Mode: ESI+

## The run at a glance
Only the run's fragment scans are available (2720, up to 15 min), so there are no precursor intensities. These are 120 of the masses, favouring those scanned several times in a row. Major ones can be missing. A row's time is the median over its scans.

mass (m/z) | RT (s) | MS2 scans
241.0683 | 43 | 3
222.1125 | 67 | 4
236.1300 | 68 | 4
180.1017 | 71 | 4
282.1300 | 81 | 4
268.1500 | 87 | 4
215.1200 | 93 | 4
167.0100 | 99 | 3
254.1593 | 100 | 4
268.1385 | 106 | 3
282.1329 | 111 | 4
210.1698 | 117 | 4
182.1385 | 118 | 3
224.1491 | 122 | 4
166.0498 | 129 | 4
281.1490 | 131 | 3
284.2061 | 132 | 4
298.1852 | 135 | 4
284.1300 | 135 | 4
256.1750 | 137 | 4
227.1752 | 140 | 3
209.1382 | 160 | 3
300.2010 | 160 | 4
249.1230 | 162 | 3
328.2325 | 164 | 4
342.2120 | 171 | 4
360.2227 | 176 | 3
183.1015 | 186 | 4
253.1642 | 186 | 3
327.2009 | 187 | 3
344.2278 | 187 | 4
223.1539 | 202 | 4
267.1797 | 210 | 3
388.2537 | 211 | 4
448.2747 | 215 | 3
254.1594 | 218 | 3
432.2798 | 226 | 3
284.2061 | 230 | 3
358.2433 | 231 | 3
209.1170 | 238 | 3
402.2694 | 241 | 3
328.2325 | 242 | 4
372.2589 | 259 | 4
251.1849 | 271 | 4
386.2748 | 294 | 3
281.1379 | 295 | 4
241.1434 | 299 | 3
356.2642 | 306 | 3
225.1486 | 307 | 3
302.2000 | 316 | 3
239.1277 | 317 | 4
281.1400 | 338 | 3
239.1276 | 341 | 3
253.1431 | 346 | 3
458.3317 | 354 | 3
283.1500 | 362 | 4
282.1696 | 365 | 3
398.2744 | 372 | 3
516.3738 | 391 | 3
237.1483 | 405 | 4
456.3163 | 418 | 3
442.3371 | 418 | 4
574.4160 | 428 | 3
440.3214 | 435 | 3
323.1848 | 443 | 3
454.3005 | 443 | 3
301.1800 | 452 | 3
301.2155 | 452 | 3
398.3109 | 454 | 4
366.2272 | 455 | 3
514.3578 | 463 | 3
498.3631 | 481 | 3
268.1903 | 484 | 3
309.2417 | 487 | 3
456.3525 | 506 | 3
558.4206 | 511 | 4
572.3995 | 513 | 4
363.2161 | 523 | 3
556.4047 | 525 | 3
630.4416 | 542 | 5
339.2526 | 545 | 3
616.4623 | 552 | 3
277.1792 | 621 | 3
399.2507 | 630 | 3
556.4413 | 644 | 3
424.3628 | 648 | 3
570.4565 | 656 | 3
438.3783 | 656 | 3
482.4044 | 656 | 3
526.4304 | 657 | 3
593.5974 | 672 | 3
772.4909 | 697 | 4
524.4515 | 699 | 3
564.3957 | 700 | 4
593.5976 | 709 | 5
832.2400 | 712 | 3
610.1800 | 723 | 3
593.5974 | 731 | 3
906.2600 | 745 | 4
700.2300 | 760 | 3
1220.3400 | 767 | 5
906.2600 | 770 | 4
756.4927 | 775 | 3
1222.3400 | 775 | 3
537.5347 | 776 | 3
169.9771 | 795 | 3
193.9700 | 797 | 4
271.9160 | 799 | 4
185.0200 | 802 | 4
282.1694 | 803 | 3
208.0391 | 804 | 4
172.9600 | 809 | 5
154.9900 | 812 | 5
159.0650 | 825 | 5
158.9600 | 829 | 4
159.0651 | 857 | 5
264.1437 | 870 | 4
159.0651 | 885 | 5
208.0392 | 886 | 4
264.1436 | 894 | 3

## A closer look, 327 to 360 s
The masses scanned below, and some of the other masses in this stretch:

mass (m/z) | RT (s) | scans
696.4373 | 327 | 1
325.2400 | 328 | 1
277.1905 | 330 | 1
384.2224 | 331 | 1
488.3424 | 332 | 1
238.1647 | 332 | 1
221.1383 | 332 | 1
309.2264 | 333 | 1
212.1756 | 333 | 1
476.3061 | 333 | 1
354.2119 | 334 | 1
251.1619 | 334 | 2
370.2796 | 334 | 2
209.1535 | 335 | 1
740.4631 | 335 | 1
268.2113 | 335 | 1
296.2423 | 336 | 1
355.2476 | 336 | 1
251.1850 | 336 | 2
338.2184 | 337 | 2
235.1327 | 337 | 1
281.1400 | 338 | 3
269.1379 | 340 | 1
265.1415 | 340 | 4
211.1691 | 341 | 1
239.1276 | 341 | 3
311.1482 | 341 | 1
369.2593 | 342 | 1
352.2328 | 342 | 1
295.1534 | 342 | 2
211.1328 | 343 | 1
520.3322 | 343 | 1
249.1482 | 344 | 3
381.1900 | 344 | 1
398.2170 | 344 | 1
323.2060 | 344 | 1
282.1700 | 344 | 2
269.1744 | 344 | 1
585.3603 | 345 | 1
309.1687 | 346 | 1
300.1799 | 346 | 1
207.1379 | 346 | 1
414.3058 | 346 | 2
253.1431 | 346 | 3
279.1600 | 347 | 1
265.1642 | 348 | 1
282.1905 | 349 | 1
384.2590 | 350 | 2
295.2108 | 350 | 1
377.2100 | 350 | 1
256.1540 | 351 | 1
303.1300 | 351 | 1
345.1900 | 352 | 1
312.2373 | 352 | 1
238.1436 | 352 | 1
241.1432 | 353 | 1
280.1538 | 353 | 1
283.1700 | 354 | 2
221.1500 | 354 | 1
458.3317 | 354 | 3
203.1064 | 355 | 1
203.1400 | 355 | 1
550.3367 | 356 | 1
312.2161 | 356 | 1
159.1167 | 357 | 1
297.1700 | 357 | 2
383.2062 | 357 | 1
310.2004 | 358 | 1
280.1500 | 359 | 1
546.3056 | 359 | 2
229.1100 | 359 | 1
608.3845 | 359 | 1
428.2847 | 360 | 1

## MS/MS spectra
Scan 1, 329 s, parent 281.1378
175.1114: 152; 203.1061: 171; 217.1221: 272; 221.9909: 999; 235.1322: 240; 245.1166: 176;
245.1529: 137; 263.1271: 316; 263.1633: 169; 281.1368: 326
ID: Likely formula C15H20O5 ([M+H]+, ion C15H21O5+).
Annotated peaks: 175.1114 C12H15O+; 203.1061 C13H15O2+ (C2H6O3 lost); 217.1221 C14H17O2+ (CH2O2 + H2O lost); 235.1322 C14H19O3+ (CH2O2 lost); 245.1166 C15H17O3+ (2 H2O lost); 263.1271 C15H19O4+ (H2O lost); 281.1368 precursor

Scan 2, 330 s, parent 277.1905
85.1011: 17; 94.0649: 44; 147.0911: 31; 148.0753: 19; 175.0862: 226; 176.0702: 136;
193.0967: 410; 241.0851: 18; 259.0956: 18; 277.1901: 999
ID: Likely formula C16H24N2O2 ([M+H]+, ion C16H25N2O2+).
Annotated peaks: 85.1011 C6H13+; 94.0649 C6H8N+; 147.0911 C9H11N2+; 148.0753 C9H10NO+; 175.0862 C10H11N2O+; 176.0702 C10H10NO2+; 193.0967 C10H13N2O2+ (C6H12 lost); 277.1901 precursor

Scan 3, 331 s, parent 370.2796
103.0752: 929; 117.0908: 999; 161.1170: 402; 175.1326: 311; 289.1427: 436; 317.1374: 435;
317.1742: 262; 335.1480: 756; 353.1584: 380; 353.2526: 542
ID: Likely formula C17H36O7 ([M+NH4]+, ion C17H40NO7+).

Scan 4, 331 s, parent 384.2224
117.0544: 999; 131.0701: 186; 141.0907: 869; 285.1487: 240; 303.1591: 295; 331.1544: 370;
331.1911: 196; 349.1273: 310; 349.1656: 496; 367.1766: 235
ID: Likely formula C16H30O9 ([M+NH4]+, ion C16H34NO9+). Some main peaks are unassigned, so the spectrum may be mixed.

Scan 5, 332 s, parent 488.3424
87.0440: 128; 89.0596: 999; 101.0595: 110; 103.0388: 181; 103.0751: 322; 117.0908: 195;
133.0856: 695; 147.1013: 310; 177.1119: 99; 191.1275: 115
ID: Likely formula C22H46O10 ([M+NH4]+, ion C22H50NO10+). Class: Organooxygen compounds.
Annotated peaks: 87.0440 C4H7O2+; 89.0596 C4H9O2+; 101.0595 C5H9O2+; 103.0388 C4H7O3+; 103.0751 C5H11O2+; 117.0908 C6H13O2+; 147.1013 C7H15O3+; 177.1119 C8H17O4+; 191.1275 C9H19O4+

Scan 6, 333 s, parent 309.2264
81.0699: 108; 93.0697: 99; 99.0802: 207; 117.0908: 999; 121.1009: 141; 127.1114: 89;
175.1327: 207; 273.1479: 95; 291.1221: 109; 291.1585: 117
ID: Likely formula C15H32O6 ([M+H]+, ion C15H33O6+). A better scan would help confirm this.
Annotated peaks: 81.0699 C6H9+; 93.0697 C7H9+; 99.0802 C6H11O+; 117.0908 C6H13O2+; 127.1114 C8H15O+; 175.1327 C9H19O3+

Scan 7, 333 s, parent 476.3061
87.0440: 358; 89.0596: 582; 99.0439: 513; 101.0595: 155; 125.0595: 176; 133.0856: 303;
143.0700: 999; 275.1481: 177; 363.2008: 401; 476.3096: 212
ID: Likely formula C20H42O11 ([M+NH4]+, ion C20H46NO11+).
Ranked candidates for C20H42O11 [M+NH4]+: 0.12 decaethylene glycol, OCCOCCOCCOCCOCCOCCOCCOCCOCCOCCO; 0.88 not listed
Annotated peaks: 87.0440 C4H7O2+; 89.0596 C4H9O2+; 99.0439 C5H7O2+; 101.0595 C5H9O2+; 125.0595 C7H9O2+; 143.0700 C7H11O3+; 363.2008 C17H31O8+; 476.3096 precursor

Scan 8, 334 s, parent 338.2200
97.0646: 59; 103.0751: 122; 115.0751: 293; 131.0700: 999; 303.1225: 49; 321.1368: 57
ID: Small ions: 131.0700 C6H11O3+, 115.0751 C6H11O2+, 103.0751 C5H11O2+, 97.0646 C6H9O+.

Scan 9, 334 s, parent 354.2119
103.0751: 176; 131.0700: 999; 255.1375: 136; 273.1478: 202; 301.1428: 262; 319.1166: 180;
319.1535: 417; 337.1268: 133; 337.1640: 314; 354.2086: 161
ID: Likely formula C15H28O8 ([M+NH4]+, ion C15H32NO8+). Some main peaks are unassigned, so the spectrum may be mixed.

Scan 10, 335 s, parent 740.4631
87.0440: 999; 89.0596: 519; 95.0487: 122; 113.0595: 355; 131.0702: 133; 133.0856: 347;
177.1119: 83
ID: Best ion formula, uncertain: C32H70NO17+. The call may need more than this one scan.
Ranked candidates for C32H66O17 [M+NH4]+: 0.32 HO-PEG16-OH, OCCOCCOCCOCCOCCOCCOCCOCCOCCOCCOCCOCCOCCOCCOCCOCCO; 0.68 not listed
Annotated peaks: 87.0440 C4H7O2+; 89.0596 C4H9O2+; 95.0487 C6H7O+; 113.0595 C6H9O2+; 131.0702 C6H11O3+; 177.1119 C8H17O4+

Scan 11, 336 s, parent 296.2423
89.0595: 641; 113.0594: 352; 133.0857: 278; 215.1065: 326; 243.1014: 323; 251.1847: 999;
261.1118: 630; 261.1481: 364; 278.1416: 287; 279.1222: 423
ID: Likely formula C14H30O5 ([M+NH4]+, ion C14H34NO5+).

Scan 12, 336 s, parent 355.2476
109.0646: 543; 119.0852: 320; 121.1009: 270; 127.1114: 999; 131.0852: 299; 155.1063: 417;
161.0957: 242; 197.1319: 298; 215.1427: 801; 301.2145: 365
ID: Likely formula C20H34O5 ([M+H]+, ion C20H35O5+).
Annotated peaks: 109.0646 C7H9O+; 119.0852 C9H11+; 127.1114 C8H15O+; 131.0852 C10H11+; 155.1063 C9H15O2+; 161.0957 C11H13O+; 301.2145 C20H29O2+ (3 H2O lost)

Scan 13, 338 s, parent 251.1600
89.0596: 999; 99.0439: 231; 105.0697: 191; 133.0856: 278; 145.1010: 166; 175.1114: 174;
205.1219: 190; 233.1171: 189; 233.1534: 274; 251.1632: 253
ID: Small ions: 99.0439 C5H7O2+, 89.0596 C4H9O2+. Commonly read as 89.0596 (polyethylene glycol unit), though other structures fit.

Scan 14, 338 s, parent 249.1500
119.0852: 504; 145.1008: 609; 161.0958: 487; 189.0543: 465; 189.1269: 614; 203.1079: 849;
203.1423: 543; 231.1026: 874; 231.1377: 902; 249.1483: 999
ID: Losses from the precursor: C2H6O to 203.1079. Small ions: 119.0852 C9H11+.

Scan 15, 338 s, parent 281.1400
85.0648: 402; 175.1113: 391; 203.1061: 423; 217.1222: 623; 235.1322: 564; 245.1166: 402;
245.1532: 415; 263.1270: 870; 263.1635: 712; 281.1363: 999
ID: Small ions: 85.0648 C5H9O+.

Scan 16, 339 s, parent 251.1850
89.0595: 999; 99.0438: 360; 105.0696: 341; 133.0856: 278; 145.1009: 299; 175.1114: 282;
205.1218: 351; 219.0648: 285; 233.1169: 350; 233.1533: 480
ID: [M+H]+ of C12H26O5; a weak lead is Tetraethyleneglycol monobutyl ether, CCCCOCCOCCOCCOCCO or something close to it. Class: Organooxygen compounds.
Ranked candidates for C12H26O5 [M+H]+: 0.39 Tetraethyleneglycol monobutyl ether, CCCCOCCOCCOCCOCCO; 0.61 not listed
Annotated peaks: 89.0595 C4H9O2+; 99.0438 C5H7O2+; 105.0696 C8H9+

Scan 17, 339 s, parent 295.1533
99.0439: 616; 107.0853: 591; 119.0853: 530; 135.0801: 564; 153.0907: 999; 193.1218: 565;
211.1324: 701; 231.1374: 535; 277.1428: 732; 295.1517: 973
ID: Likely formula C16H22O5 ([M+H]+, ion C16H23O5+). A better scan would help confirm this.
Ranked candidates for C16H22O5 [M+H]+: 0.07 CC1=C(C=O)OC2OC3(C)CCC4C(C)CCC1C24OO3; 0.03 CC1CCC2C(C)C(=O)OC3OC4(C)CCC1C32C(=O)O4; 0.90 not listed
Annotated peaks: 99.0439 C5H7O2+; 107.0853 C8H11+; 119.0853 C9H11+; 135.0801 C9H11O+; 153.0907 C9H13O2+; 193.1218 C12H17O2+; 211.1324 C12H19O3+ (C4H4O2 lost); 231.1374 C15H19O2+ (CH2O2 + H2O lost); 277.1428 C16H21O4+ (H2O lost); 295.1517 precursor

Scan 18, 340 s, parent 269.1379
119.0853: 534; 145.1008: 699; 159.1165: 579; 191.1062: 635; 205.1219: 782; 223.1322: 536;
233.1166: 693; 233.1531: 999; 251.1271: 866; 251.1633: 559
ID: Likely formula C14H20O5 ([M+H]+, ion C14H21O5+).
Ranked candidates for C14H20O5 [M+H]+: 0.06 CC1C(=O)OC2OC3(C)CCC4CCCC1C42OO3; 0.06 CC1CCC2C(C)C(=O)OC3OC4(C)CC1C32OO4; 0.06 CC1CCC2CC(=O)OC3OC4(C)CCC1C23OO4; 0.06 CC1CCC2C(C)C(=O)OC3OC4CCC1C32OO4; 0.04 Harzianoic acid A, CC(=O)C1CC(C(=O)O)C1(C)CCC=C(C)C(=O)O; 0.72 not listed
Annotated peaks: 119.0853 C9H11+; 191.1062 C12H15O2+ (C2H6O3 lost); 205.1219 C13H17O2+ (CH2O2 + H2O lost); 223.1322 C13H19O3+ (CH2O2 lost); 233.1166 C14H17O3+ (2 H2O lost); 251.1271 C14H19O4+ (H2O lost)

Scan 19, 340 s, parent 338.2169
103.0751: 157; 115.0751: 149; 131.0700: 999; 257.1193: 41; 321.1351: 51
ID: Likely formula C15H28O7 ([M+NH4]+, ion C15H32NO7+).
Annotated peaks: 103.0751 C5H11O2+; 115.0751 C6H11O2+; 131.0700 C6H11O3+

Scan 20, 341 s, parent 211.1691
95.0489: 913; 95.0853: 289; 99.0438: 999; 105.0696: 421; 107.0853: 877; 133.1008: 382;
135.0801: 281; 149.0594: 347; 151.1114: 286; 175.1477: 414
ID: Likely formula C13H22O2 ([M+H]+, ion C13H23O2+).
Annotated peaks: 95.0489 C6H7O+; 95.0853 C7H11+; 99.0438 C5H7O2+; 105.0696 C8H9+; 107.0853 C8H11+; 151.1114 C10H15O+ (C3H8O lost); 175.1477 C13H19+ (2 H2O lost)

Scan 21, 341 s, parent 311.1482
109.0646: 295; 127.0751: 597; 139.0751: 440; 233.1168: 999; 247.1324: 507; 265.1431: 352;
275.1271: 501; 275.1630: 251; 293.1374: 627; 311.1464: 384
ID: Likely formula C16H22O6 ([M+H]+, ion C16H23O6+).
Annotated peaks: 109.0646 C7H9O+; 127.0751 C7H11O2+; 139.0751 C8H11O2+; 233.1168 C14H17O3+ (C2H6O3 lost); 247.1324 C15H19O3+ (CH2O2 + H2O lost); 265.1431 C15H21O4+ (CH2O2 lost); 275.1271 C16H19O4+ (2 H2O lost); 293.1374 C16H21O5+ (H2O lost); 311.1464 precursor

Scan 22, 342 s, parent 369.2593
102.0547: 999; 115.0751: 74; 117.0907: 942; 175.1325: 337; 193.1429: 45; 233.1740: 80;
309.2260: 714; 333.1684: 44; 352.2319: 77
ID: Likely formula C16H33NO7 ([M+NH4]+, ion C16H37N2O7+).
Annotated peaks: 102.0547 C4H8NO2+; 115.0751 C6H11O2+; 117.0907 C6H13O2+; 175.1325 C9H19O3+; 193.1429 C9H21O4+; 233.1740 C12H25O4+; 309.2260 C15H33O6+ (CH4N2O lost); 352.2319 C16H34NO7+ (NH3 lost)

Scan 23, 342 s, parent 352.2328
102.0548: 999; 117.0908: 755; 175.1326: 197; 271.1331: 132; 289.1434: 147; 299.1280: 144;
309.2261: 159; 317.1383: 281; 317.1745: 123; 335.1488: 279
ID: Elutes with scan 22, and the two masses fit one molecule, C16H33NO7, as [M+NH4]+ there and [M+H]+ here. So this ion is probably C16H34NO7+.
Annotated peaks: 102.0548 C4H8NO2+; 117.0908 C6H13O2+; 175.1326 C9H19O3+; 309.2261 C15H33O6+ (HNCO lost)

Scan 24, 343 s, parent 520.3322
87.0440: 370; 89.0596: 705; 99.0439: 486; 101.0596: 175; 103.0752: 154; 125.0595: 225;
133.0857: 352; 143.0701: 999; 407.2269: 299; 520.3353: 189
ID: Likely formula C22H46O12 ([M+NH4]+, ion C22H50NO12+).
Ranked candidates for C22H46O12 [M+NH4]+: 0.10 undecaethylene glycol, OCCOCCOCCOCCOCCOCCOCCOCCOCCOCCOCCO; 0.90 not listed
Annotated peaks: 87.0440 C4H7O2+; 89.0596 C4H9O2+; 99.0439 C5H7O2+; 101.0596 C5H9O2+; 103.0752 C5H11O2+; 125.0595 C7H9O2+; 143.0701 C7H11O3+; 407.2269 C19H35O9+; 520.3353 precursor

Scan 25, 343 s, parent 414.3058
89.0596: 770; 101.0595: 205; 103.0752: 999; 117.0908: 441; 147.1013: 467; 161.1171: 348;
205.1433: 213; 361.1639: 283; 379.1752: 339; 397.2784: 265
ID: Likely formula C19H40O8 ([M+NH4]+, ion C19H44NO8+).
Annotated peaks: 89.0596 C4H9O2+; 101.0595 C5H9O2+; 103.0752 C5H11O2+; 117.0908 C6H13O2+; 147.1013 C7H15O3+; 161.1171 C8H17O3+; 205.1433 C10H21O4+; 397.2784 C19H41O8+ (NH3 lost)

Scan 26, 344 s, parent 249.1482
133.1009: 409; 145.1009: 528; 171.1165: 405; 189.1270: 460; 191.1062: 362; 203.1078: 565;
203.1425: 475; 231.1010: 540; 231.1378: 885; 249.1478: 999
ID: Likely formula C15H20O3 ([M+H]+, ion C15H21O3+).
Ranked candidates for C15H20O3 [M+H]+: 0.44 parthenolide, C=C1C(=O)OC2C1CCC(C)=CCCC1(C)OC21; 0.08 C=C1C(=O)OC2CC(C)C(CCC(C)=O)=CCC12; 0.05 CC1=CCC2C1C1OC(=O)C(C)C1C1CC2(C)O1; 0.04 Damsin, C=C1C(=O)OC2C1CCC(C)C1CCC(=O)C12C; 0.03 C=C(C(=O)O)C1CC=C(C=CC(C)=O)C(C)CC1; 0.36 not listed
Annotated peaks: 171.1165 C13H15+ (C2H6O3 lost); 189.1270 C13H17O+ (C2H4O2 lost); 191.1062 C12H15O2+ (C3H6O lost); 203.1425 C14H19O+ (CH2O2 lost); 231.1378 C15H19O2+ (H2O lost); 249.1478 precursor

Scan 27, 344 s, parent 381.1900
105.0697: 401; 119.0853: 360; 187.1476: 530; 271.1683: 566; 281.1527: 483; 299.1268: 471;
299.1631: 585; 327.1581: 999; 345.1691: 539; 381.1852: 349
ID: Ion formula C20H29O7+; adduct and structure open.
Annotated peaks: 105.0697 C8H9+; 119.0853 C9H11+; 187.1476 C14H19+; 271.1683 C18H23O2+; 281.1527 C19H21O2+; 299.1268 C18H19O4+; 299.1631 C19H23O3+; 327.1581 C20H23O4+ (3 H2O lost); 345.1691 C20H25O5+ (2 H2O lost)

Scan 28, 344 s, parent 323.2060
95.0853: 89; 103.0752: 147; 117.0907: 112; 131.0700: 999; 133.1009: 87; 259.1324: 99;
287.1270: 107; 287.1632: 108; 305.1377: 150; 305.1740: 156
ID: Best ion formula, uncertain: C15H31O7+.
Annotated peaks: 95.0853 C7H11+; 103.0752 C5H11O2+; 117.0907 C6H13O2+; 131.0700 C6H11O3+

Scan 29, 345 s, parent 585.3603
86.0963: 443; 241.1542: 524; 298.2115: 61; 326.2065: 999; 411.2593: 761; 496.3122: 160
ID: Small ions: 86.0963 C5H12N+. Commonly read as 86.0963 (leucine or isoleucine immonium), though other structures fit.

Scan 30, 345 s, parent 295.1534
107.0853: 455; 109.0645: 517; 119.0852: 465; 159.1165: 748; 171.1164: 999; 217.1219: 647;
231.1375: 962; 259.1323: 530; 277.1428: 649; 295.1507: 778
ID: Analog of Verrucarol (CC1=CC2OC3CC(O)C(C)(C2(CO)CC1)C31CO1); mass difference +27.9949, +CO. Likely C16H22O5, observed as [M+H]+. The scaffold is a hypothesis.
Annotated peaks: 107.0853 C8H11+; 109.0645 C7H9O+; 119.0852 C9H11+; 171.1164 C13H15+; 217.1219 C14H17O2+ (C2H6O3 lost); 231.1375 C15H19O2+ (CH2O2 + H2O lost); 259.1323 C16H19O3+ (2 H2O lost); 277.1428 C16H21O4+ (H2O lost); 295.1507 precursor

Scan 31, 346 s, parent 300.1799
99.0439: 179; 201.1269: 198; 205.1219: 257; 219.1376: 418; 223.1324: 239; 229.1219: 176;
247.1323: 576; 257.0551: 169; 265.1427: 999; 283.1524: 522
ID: Likely formula C15H22O5 ([M+NH4]+, ion C15H26NO5+). A better scan would help confirm this.
Annotated peaks: 99.0439 C5H7O2+; 201.1269 C14H17O+; 205.1219 C13H17O2+; 219.1376 C14H19O2+; 223.1324 C13H19O3+ (C2H7NO2 lost); 229.1219 C15H17O2+; 247.1323 C15H19O3+ (2 H2O + NH3 lost); 265.1427 C15H21O4+ (H2O + NH3 lost); 283.1524 C15H23O5+ (NH3 lost)

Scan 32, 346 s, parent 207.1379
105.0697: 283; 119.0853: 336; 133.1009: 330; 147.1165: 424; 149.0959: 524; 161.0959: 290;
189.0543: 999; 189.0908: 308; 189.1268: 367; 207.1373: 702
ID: Ion formula C13H19O2+; adduct and structure open.
Annotated peaks: 105.0697 C8H9+; 119.0853 C9H11+ (C4H8O2 lost); 147.1165 C11H15+ (C2H4O2 lost); 149.0959 C10H13O+ (C3H6O lost); 161.0959 C11H13O+ (C2H6O lost); 189.1268 C13H17O+ (H2O lost); 207.1373 precursor

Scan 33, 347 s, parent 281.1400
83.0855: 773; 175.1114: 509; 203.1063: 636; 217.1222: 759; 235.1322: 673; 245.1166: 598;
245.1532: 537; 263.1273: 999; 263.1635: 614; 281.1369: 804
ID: Small ions: 83.0855 C6H11+.

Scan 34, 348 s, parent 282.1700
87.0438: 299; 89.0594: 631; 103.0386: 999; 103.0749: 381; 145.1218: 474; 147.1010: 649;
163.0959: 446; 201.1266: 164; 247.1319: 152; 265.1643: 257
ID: Likely formula C15H20O4 ([M+NH4]+, ion C15H24NO4+).
Annotated peaks: 87.0438 C4H7O2+; 103.0386 C4H7O3+; 103.0749 C5H11O2+; 145.1218 C8H17O2+; 147.1010 C7H15O3+; 163.0959 C7H15O4+; 201.1266 C14H17O+; 247.1319 C15H19O3+ (H2O + NH3 lost)

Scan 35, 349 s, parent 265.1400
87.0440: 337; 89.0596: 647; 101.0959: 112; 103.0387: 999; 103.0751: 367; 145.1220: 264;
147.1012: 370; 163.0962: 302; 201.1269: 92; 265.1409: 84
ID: Small ions: 163.0962 C7H15O4+, 147.1012 C7H15O3+, 145.1220 C8H17O2+, 103.0751 C5H11O2+, 103.0387 C4H7O3+, 101.0959 C6H13O+, 89.0596 C4H9O2+, 87.0440 C4H7O2+. Commonly read as 89.0596 (polyethylene glycol unit), though other structures fit.

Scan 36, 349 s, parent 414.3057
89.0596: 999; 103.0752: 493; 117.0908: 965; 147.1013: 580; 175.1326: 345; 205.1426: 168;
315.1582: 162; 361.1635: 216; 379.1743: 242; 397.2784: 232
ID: Likely formula C19H40O8 ([M+NH4]+, ion C19H44NO8+). Class: Organooxygen compounds.
Ranked candidates for C19H40O8 [M+NH4]+: 0.10 OCCCOCCCOCCCOCCCOCCCOCCOCCO (in silico); 0.90 not listed
Annotated peaks: 89.0596 C4H9O2+; 103.0752 C5H11O2+; 117.0908 C6H13O2+; 147.1013 C7H15O3+; 175.1326 C9H19O3+; 205.1426 C10H21O4+; 397.2784 C19H41O8+ (NH3 lost)

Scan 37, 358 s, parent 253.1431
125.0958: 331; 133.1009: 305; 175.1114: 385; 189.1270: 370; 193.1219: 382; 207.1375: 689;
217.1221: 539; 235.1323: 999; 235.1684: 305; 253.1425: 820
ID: Likely formula C14H20O4 ([M+H]+, ion C14H21O4+).
Annotated peaks: 125.0958 C8H13O+; 175.1114 C12H15O+ (C2H6O3 lost); 189.1270 C13H17O+ (CH2O2 + H2O lost); 193.1219 C12H17O2+ (C2H4O2 lost); 207.1375 C13H19O2+ (CH2O2 lost); 217.1221 C14H17O2+ (2 H2O lost); 235.1323 C14H19O3+ (H2O lost); 253.1425 precursor

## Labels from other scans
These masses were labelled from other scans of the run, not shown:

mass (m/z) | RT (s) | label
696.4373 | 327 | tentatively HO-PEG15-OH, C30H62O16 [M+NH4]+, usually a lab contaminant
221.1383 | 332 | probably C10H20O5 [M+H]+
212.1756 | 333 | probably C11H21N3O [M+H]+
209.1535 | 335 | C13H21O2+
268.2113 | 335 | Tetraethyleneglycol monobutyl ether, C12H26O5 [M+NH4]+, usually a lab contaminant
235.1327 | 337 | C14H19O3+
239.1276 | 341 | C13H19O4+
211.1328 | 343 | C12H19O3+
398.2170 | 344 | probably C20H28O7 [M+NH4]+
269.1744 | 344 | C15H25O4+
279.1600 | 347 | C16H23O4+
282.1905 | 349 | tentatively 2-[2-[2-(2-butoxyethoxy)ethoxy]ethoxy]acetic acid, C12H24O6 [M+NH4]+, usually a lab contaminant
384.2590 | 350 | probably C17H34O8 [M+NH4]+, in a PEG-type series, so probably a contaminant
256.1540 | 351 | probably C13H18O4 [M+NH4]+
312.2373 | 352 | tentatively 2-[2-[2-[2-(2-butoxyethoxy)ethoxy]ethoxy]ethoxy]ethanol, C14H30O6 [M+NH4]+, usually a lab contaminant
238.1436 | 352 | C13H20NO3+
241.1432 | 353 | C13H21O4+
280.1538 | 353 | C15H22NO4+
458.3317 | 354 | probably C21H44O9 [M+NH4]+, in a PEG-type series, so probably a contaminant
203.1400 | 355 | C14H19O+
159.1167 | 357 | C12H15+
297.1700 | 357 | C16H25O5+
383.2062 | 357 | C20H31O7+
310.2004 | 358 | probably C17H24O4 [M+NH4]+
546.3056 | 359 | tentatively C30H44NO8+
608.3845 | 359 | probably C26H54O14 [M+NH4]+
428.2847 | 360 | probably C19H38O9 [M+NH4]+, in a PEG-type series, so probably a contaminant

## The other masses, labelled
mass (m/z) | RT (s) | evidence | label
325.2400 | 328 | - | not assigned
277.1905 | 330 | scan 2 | probably C16H24N2O2 [M+H]+
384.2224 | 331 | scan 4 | probably C16H30O9 [M+NH4]+ (the spectrum may be mixed)
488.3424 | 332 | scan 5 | probably C22H46O10 [M+NH4]+
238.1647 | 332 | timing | probably [M+NH4]+ of the molecule that gives 221.1383 (C10H20O5)
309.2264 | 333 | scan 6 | probably C15H32O6 [M+H]+
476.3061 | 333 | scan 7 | probably C20H42O11 [M+NH4]+
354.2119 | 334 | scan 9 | probably C15H28O8 [M+NH4]+ (the spectrum may be mixed)
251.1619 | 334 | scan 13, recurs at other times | not assigned (perhaps background, or a peak's tail)
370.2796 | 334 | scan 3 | probably C17H36O7 [M+NH4]+, in a PEG-type series, so probably a contaminant
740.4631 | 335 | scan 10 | tentatively C32H70NO17+, in a PEG-type series, so probably a contaminant
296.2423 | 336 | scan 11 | probably C14H30O5 [M+NH4]+
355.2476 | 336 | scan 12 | probably C20H34O5 [M+H]+
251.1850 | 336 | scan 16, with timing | probably [M+H]+ of the molecule that gives 268.2113 (Tetraethyleneglycol monobutyl ether), usually a lab contaminant
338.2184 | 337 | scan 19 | probably C15H28O7 [M+NH4]+
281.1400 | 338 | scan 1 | probably C15H20O5 [M+H]+
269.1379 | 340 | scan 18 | probably C14H20O5 [M+H]+
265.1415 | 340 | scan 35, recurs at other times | not assigned (perhaps background, or a peak's tail)
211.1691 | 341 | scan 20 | probably C13H22O2 [M+H]+
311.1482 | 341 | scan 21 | probably C16H22O6 [M+H]+
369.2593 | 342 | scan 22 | probably C16H33NO7 [M+NH4]+
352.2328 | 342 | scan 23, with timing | probably [M+H]+ of the molecule that gives 369.2593 (C16H33NO7)
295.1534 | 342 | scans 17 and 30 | probably C16H22O5 [M+H]+
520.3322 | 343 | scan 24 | probably C22H46O12 [M+NH4]+
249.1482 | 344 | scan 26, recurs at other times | probably C15H20O3 [M+H]+ (perhaps background, or a peak's tail)
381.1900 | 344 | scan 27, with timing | probably [M+H]+ of the molecule that gives 398.2170 (C20H28O7)
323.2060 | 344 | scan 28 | tentatively C15H31O7+
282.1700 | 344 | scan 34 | probably C15H20O4 [M+NH4]+
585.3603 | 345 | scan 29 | not assigned
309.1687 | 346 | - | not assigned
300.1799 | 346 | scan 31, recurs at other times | probably C15H22O5 [M+NH4]+ (perhaps background, or a peak's tail)
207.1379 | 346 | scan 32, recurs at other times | C13H19O2+ (perhaps background, or a peak's tail)
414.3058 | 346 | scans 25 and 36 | probably C19H40O8 [M+NH4]+, in a PEG-type series, so probably a contaminant
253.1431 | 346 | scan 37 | probably C14H20O4 [M+H]+
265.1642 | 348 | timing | probably [M+H]+ of the molecule that gives 282.1905 (C12H24O6), usually a lab contaminant
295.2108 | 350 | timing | probably [M+H]+ of the molecule that gives 312.2373 (C14H30O6), usually a lab contaminant
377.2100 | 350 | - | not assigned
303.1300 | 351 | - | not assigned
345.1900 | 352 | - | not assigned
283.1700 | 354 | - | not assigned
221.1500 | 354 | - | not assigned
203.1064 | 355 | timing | probably [M+H-2H2O]+ of the molecule that gives 256.1540 (C13H18O4)
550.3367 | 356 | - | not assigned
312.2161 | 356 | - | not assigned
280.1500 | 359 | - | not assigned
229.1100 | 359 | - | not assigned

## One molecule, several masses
- At 332 s, 2 masses probably come from one molecule, C10H20O5: 221.1383 [M+H]+ and 238.1647 [M+NH4]+.
- At 335 s, 2 masses probably come from one molecule, Tetraethyleneglycol monobutyl ether (C12H26O5), usually a lab contaminant: 268.2113 [M+NH4]+ and 251.1850 [M+H]+.
- At 342 s, 2 masses probably come from one molecule, C16H33NO7: 369.2593 [M+NH4]+ and 352.2328 [M+H]+.
- At 344 s, 2 masses probably come from one molecule, C20H28O7: 398.2170 [M+NH4]+ and 381.1900 [M+H]+.
- At 349 s, 2 masses probably come from one molecule, tentatively 2-[2-[2-(2-butoxyethoxy)ethoxy]ethoxy]acetic acid (C12H24O6), usually a lab contaminant: 282.1905 [M+NH4]+ and 265.1642 [M+H]+.
- At 351 s, 2 masses probably come from one molecule, C13H18O4: 256.1540 [M+NH4]+ and 203.1064 [M+H-2H2O]+.
- At 352 s, 2 masses probably come from one molecule, tentatively 2-[2-[2-[2-(2-butoxyethoxy)ethoxy]ethoxy]ethoxy]ethanol (C14H30O6), usually a lab contaminant: 312.2373 [M+NH4]+ and 295.2108 [M+H]+.